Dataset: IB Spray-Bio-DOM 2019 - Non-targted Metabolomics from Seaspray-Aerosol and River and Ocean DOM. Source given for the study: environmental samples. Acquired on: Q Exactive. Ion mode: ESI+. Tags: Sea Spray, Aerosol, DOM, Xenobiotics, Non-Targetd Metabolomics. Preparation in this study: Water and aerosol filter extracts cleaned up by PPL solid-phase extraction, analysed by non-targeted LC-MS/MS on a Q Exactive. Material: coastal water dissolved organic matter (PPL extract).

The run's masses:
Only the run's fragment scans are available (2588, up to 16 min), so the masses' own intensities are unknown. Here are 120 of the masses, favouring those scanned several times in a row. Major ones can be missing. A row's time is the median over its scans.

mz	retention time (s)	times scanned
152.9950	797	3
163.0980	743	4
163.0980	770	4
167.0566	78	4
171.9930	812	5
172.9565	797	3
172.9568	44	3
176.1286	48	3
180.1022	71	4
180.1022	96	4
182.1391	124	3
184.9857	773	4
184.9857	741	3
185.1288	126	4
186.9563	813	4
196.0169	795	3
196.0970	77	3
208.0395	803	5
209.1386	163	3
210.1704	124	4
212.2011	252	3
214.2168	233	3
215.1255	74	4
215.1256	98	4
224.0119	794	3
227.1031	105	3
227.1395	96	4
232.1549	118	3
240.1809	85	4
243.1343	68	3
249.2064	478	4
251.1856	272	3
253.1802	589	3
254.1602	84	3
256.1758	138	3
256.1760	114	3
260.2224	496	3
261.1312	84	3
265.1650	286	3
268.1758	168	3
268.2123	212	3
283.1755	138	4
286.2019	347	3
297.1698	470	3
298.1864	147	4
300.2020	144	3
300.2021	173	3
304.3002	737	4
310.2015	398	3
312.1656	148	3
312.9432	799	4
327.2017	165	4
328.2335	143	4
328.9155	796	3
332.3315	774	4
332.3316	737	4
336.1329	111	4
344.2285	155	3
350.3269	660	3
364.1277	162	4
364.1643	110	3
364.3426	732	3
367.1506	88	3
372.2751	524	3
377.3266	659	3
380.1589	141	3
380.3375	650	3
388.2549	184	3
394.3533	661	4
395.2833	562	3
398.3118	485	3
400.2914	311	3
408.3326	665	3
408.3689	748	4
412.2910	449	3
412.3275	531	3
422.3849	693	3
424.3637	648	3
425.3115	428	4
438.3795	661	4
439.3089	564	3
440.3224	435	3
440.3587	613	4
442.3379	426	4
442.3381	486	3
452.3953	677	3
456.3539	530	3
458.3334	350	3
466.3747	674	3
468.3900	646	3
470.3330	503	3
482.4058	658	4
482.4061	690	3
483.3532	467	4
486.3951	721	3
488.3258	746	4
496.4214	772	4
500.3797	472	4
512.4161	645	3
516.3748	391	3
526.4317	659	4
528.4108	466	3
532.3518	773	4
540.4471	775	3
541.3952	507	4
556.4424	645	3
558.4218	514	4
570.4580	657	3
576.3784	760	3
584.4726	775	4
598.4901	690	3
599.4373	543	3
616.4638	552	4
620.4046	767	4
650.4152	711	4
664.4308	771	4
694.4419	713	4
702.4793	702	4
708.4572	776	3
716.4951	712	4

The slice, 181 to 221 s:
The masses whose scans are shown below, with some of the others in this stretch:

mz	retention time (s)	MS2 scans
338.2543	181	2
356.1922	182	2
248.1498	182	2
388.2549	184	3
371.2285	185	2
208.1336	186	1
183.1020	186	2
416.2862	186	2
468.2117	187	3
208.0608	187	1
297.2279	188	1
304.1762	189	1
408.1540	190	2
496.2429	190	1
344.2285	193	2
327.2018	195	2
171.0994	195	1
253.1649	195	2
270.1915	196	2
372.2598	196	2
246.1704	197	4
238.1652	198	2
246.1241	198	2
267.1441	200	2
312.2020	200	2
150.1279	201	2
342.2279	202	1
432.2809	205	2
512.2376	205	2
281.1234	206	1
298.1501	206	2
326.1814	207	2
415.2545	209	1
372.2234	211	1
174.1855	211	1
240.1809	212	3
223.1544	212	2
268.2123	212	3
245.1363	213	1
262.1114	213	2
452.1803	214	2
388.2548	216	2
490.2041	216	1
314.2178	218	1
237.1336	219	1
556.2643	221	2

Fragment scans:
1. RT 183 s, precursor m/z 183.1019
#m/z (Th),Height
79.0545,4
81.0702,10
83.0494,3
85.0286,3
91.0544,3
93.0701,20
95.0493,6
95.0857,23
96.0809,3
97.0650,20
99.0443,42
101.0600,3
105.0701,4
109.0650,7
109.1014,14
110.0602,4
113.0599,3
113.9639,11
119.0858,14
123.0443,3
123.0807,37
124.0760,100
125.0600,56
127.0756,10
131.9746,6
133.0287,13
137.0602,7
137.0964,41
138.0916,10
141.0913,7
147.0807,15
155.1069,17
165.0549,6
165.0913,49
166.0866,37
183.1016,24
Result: Neutral losses: H2O to 165.0913, CO to 155.1069, CH2O2 to 137.0964, C2H4O2 to 123.0807. Peaks explained: 165.0913 C10H13O2+, 125.0600 C7H9O2+, 99.0443 C5H7O2+. Ion formula C10H15O3+; adduct and structure open.

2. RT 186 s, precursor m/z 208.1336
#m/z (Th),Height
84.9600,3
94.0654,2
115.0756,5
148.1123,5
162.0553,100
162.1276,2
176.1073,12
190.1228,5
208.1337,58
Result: Neutral losses: CH4O to 176.1073. Assigned product ions: 190.1228 C12H16NO+, 176.1073 C11H14NO+, 148.1123 C10H14N+, 115.0756 C6H11O2+. Best ion formula, uncertain: C12H18NO2+. Some main peaks are unassigned, so the spectrum may be mixed.

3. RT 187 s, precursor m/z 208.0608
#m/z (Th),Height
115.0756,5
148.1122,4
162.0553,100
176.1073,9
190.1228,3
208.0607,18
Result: Neutral losses: CH2O2 to 162.0553. Ion C10H10NO4+, likely [M+H]+ of C10H9NO4; structure open.

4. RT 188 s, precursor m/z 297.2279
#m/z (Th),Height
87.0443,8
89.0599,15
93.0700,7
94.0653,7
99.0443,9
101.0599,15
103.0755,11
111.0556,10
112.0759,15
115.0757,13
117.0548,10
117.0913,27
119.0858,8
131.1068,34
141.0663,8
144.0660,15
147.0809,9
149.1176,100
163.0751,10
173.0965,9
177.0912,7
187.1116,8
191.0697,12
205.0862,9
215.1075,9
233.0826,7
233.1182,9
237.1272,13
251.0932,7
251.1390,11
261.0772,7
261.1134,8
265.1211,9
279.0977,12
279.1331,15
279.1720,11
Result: Assigned product ions: 149.1176 C7H17O3+, 131.1068 C7H15O2+, 117.0913 C6H13O2+, 101.0599 C5H9O2+. Best ion formula, uncertain: C14H33O6+.

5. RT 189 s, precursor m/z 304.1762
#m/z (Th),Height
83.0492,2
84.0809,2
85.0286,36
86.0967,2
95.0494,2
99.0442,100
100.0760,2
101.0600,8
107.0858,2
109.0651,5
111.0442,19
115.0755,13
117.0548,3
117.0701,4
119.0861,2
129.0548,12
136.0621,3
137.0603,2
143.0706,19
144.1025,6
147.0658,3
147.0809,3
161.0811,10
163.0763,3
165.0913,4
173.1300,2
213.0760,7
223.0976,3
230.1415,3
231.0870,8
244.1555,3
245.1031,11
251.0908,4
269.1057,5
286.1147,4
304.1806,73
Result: Neutral losses: C3H9N to 245.1031. Formula candidates: C14H26NO6+, score 0.66. If C14H26NO6+: peaks explained: 143.0706 C7H11O3+, 111.0442 C6H7O2+, 99.0442 C5H7O2+, 85.0286 C4H5O2+. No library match. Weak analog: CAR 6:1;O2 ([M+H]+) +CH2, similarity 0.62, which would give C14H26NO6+.

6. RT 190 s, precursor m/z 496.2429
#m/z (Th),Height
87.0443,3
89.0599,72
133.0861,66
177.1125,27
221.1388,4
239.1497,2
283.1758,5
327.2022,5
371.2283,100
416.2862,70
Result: Neutral losses: SO3 to 416.2862. Fragments with one fitting formula: 133.0861 C6H13O3+, 89.0599 C4H9O2+. Commonly read as 133.0861 (polyethylene glycol unit), 89.0599 (polyethylene glycol unit), though other structures fit. Formula: undetermined. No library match.

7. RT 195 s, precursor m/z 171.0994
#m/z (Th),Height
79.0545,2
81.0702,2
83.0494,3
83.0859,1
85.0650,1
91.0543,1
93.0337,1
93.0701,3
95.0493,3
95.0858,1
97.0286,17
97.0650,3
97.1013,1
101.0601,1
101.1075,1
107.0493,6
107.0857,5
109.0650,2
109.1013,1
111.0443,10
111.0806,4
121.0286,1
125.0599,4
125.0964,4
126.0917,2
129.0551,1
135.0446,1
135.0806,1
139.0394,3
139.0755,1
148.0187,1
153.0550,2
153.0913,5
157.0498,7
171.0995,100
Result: Ion formula C7H16NaO3+; adduct and structure open. Another ion of the same compound would help confirm this.

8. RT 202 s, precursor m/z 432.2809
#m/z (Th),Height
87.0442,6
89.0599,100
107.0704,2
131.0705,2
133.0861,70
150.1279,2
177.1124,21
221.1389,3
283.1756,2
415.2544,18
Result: Neutral losses: NH3 to 415.2544. Fragment formulas: 133.0861 C6H13O3+, 89.0599 C4H9O2+. Likely Nonaethylene glycol, OCCOCCOCCOCCOCCOCCOCCOCCOCCO (C18H38O10, [M+NH4]+). Likely class: Organooxygen compounds.
Candidates for C18H38O10 [M+NH4]+, with the chance of each: Nonaethylene glycol, OCCOCCOCCOCCOCCOCCOCCOCCOCCO 0.72; not listed 0.28

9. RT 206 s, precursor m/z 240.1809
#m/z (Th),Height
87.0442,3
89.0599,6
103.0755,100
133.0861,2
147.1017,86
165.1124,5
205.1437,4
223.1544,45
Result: Fragment formulas: 223.1544 C10H23O5+, 205.1437 C10H21O4+, 165.1124 C7H17O4+, 147.1017 C7H15O3+, 103.0755 C5H11O2+, 89.0599 C4H9O2+. Best structure, with high confidence: Tetraglyme, COCCOCCOCCOCCOC (C10H22O5, [M+NH4]+). Likely class: Organooxygen compounds.
Candidates for C10H22O5 [M+NH4]+, with the chance of each: Tetraglyme, COCCOCCOCCOCCOC 0.96; not listed 0.04

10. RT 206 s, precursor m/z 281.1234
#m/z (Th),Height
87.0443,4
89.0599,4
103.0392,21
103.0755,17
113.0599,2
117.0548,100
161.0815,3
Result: Fragments: 117.0548 C5H9O3+, 103.0755 C5H11O2+, 103.0392 C4H7O3+. [M+H]+ of C11H20O8; best candidate, uncertain: COC(=O)COCCOCCOCCOCC(=O)O. Likely class: Carboxylic acids and derivatives.
Candidates for C11H20O8 [M+H]+, with the chance of each: COC(=O)COCCOCCOCCOCC(=O)O 0.52; not listed 0.48

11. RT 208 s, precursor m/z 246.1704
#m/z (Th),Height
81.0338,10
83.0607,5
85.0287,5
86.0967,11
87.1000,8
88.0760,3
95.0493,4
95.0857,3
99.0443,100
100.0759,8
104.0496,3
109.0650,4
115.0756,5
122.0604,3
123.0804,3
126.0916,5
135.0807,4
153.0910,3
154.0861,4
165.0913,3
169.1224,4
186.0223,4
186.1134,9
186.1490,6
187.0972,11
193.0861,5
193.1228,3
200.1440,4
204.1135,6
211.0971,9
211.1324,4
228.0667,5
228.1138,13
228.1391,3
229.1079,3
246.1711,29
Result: Neutral losses: C3H9N to 187.0972. Fragments: 187.0972 C9H15O4+, 99.0443 C5H7O2+, 86.0967 C5H12N+, 81.0338 C5H5O+. Best ion formula, uncertain: C12H24NO4+.

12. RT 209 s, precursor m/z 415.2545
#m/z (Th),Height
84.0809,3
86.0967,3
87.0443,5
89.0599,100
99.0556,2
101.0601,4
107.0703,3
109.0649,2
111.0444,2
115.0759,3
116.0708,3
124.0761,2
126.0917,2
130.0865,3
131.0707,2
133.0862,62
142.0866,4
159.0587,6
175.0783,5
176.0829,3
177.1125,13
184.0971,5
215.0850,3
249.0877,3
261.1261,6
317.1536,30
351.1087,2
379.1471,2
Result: Elutes with scan 8, and together they fit one molecule, C18H38O10, as [M+NH4]+ there and [M+H]+ here. Peaks explained: 133.0862 C6H13O3+, 89.0599 C4H9O2+. [M+H]+ of C18H38O10; best candidate, uncertain: Nonaethylene glycol, OCCOCCOCCOCCOCCOCCOCCOCCOCCO. Likely class: Organooxygen compounds.
Candidates for C18H38O10 [M+H]+, with the chance of each: Nonaethylene glycol, OCCOCCOCCOCCOCCOCCOCCOCCOCCO 0.63; not listed 0.37

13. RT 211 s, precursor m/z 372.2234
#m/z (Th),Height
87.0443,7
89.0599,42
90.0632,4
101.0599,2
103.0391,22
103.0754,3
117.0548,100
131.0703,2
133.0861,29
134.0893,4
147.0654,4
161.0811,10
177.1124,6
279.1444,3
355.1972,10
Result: Assigned product ions: 133.0861 C6H13O3+, 117.0548 C5H9O3+, 103.0391 C4H7O3+, 89.0599 C4H9O2+. Likely COC(=O)COCCOCCOCCOCCOCCOCCO (C15H30O9, [M+NH4]+). Likely class: Carboxylic acids and derivatives.
Candidates for C15H30O9 [M+NH4]+, with the chance of each: COC(=O)COCCOCCOCCOCCOCCOCCO 0.72; O=C(O)CCOCCOCCOCCOCCOCCOCCO 0.05; not listed 0.23

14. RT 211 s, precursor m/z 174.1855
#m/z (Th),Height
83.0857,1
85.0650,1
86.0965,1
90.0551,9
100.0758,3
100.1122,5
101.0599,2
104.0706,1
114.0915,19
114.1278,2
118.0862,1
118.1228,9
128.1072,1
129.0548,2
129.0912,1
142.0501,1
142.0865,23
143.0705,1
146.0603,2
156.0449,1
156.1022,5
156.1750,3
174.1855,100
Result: Neutral losses: H2O to 156.1750, C4H8 to 118.1228. Assigned ions: 156.1750 C10H22N+, 118.1228 C6H16NO+, 114.1278 C7H16N+, 100.1122 C6H14N+. Ion C10H24NO+, likely [M+H]+ of C10H23NO; structure open.

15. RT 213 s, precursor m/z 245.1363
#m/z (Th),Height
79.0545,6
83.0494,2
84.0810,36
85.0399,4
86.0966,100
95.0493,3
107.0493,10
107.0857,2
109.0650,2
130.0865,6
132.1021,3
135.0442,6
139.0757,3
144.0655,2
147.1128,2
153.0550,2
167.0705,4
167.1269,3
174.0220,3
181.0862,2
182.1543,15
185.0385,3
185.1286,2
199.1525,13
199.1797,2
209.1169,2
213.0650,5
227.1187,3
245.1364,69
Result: Elutes with scan 9, and the two masses fit one molecule, C10H22O5, as [M+NH4]+ there and [M+Na]+ here. From this scan alone: Fragments with one fitting formula: 86.0966 C5H12N+, 84.0810 C5H10N+, 79.0545 C6H7+. Commonly read as 86.0966 (leucine or isoleucine immonium), 84.0810 (lysine or pipecolate immonium), though other structures fit. Formula: undetermined. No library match.

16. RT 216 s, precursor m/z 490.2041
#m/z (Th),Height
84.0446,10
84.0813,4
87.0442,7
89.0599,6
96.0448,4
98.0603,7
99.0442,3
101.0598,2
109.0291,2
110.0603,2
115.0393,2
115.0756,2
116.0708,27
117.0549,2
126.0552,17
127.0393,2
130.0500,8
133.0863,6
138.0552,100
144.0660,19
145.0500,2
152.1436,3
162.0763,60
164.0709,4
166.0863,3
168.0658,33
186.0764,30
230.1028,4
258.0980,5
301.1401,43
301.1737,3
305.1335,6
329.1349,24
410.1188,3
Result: Peaks explained: 301.1401 C13H21N2O6+, 186.0764 C8H12NO4+, 168.0658 C8H10NO3+, 162.0763 C6H12NO4+, 138.0552 C7H8NO2+, 116.0708 C5H10NO2+. Ion C20H32N3O11+, likely [M+H]+ of C20H31N3O11; structure open. Likely class: Carboxylic acids and derivatives.
Candidates for C20H31N3O11 [M+H]+, with the chance of each: COC(=O)CCC(NC(=O)C(C)NC(=O)C(C)OC1C(O)C2COC(O2)C1NC(C)=O)C(=O)O (in silico) 0.13; not listed 0.87

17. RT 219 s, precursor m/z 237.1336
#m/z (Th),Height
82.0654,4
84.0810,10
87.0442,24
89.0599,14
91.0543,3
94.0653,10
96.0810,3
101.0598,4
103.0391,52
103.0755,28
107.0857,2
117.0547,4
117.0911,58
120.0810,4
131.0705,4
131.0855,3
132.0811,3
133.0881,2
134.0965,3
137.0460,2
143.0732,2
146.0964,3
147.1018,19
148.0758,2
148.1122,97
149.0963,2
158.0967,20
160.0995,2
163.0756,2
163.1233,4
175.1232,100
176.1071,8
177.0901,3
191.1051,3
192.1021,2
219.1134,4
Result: Fragments with one fitting formula: 147.1018 C7H15O3+, 117.0911 C6H13O2+, 103.0755 C5H11O2+, 103.0391 C4H7O3+, 87.0442 C4H7O2+. Formula: undetermined. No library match.

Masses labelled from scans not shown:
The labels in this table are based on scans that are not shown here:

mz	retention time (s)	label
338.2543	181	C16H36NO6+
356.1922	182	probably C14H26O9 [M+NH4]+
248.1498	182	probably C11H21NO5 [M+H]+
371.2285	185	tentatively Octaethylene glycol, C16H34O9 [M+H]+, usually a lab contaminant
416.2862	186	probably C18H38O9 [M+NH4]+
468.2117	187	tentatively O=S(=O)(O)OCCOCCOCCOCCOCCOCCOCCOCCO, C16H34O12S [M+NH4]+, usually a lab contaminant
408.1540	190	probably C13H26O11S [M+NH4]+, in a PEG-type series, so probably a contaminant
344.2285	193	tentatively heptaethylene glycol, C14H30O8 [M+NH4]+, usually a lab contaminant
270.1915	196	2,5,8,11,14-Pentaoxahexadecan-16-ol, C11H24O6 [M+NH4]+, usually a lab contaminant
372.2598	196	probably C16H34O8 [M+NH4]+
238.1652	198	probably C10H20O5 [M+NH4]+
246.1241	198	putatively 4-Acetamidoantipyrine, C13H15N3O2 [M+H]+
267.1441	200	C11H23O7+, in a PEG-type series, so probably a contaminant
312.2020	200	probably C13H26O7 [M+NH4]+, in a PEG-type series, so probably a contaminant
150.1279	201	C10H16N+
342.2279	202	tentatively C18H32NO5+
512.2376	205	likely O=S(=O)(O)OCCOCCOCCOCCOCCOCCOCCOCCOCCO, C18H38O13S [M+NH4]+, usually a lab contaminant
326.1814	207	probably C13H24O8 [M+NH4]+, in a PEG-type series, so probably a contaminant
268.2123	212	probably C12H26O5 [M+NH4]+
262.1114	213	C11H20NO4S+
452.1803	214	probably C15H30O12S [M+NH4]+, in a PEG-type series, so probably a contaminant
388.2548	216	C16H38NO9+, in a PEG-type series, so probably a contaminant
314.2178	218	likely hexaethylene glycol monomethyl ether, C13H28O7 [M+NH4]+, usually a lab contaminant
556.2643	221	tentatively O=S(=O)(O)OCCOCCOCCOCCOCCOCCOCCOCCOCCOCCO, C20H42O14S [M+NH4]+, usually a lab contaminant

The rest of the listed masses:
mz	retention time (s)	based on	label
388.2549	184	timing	probably [M+NH4]+ of the molecule that gives 371.2285 (tentatively Octaethylene glycol), usually a lab contaminant
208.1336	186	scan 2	tentatively C12H18NO2+ (the spectrum may be mixed)
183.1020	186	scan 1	C10H15O3+
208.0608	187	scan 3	probably C10H9NO4 [M+H]+
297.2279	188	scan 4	tentatively C14H33O6+
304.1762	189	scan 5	unknown
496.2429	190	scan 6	unknown
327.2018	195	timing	probably [M+H]+ of the molecule that gives 344.2285 (tentatively heptaethylene glycol), usually a lab contaminant
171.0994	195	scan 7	probably C7H16NaO3+
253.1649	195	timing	probably [M+H]+ of the molecule that gives 270.1915 (2,5,8,11,14-Pentaoxahexadecan-16-ol), usually a lab contaminant
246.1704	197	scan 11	tentatively C12H24NO4+
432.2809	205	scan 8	likely Nonaethylene glycol, C18H38O10 [M+NH4]+, usually a lab contaminant
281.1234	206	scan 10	tentatively COC(=O)COCCOCCOCCOCC(=O)O, C11H20O8 [M+H]+, usually a lab contaminant
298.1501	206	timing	probably [M+NH4]+ of the molecule that gives 281.1234 (tentatively COC(=O)COCCOCCOCCOCC(=O)O), usually a lab contaminant
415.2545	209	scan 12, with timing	probably [M+H]+ of the molecule that gives 432.2809 (likely Nonaethylene glycol), usually a lab contaminant
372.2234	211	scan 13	likely COC(=O)COCCOCCOCCOCCOCCOCCO, C15H30O9 [M+NH4]+, usually a lab contaminant
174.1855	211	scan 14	probably C10H23NO [M+H]+
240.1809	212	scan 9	Tetraglyme, C10H22O5 [M+NH4]+, usually a lab contaminant
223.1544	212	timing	probably [M+H]+ of the molecule that gives 240.1809 (Tetraglyme), usually a lab contaminant
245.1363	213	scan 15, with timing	probably [M+Na]+ of the molecule that gives 240.1809 (Tetraglyme), usually a lab contaminant
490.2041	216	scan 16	probably C20H31N3O11 [M+H]+
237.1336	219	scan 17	unknown

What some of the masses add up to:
- At 185 s, 2 masses probably come from one molecule, tentatively Octaethylene glycol (C16H34O9), usually a lab contaminant: 371.2285 [M+H]+ and 388.2549 [M+NH4]+.
- At 193 s, 2 masses probably come from one molecule, tentatively heptaethylene glycol (C14H30O8), usually a lab contaminant: 344.2285 [M+NH4]+ and 327.2018 [M+H]+.
- At 196 s, 2 masses probably come from one molecule, 2,5,8,11,14-Pentaoxahexadecan-16-ol (C11H24O6), usually a lab contaminant: 270.1915 [M+NH4]+ and 253.1649 [M+H]+.
- At 205 s, 2 masses probably come from one molecule, likely Nonaethylene glycol (C18H38O10), usually a lab contaminant: 432.2809 [M+NH4]+ and 415.2545 [M+H]+.
- At 206 s, 2 masses probably come from one molecule, tentatively COC(=O)COCCOCCOCCOCC(=O)O (C11H20O8), usually a lab contaminant: 281.1234 [M+H]+ and 298.1501 [M+NH4]+.
- At 212 s, 3 masses probably come from one molecule, Tetraglyme (C10H22O5), usually a lab contaminant: 240.1809 [M+NH4]+, 223.1544 [M+H]+ and 245.1363 [M+Na]+.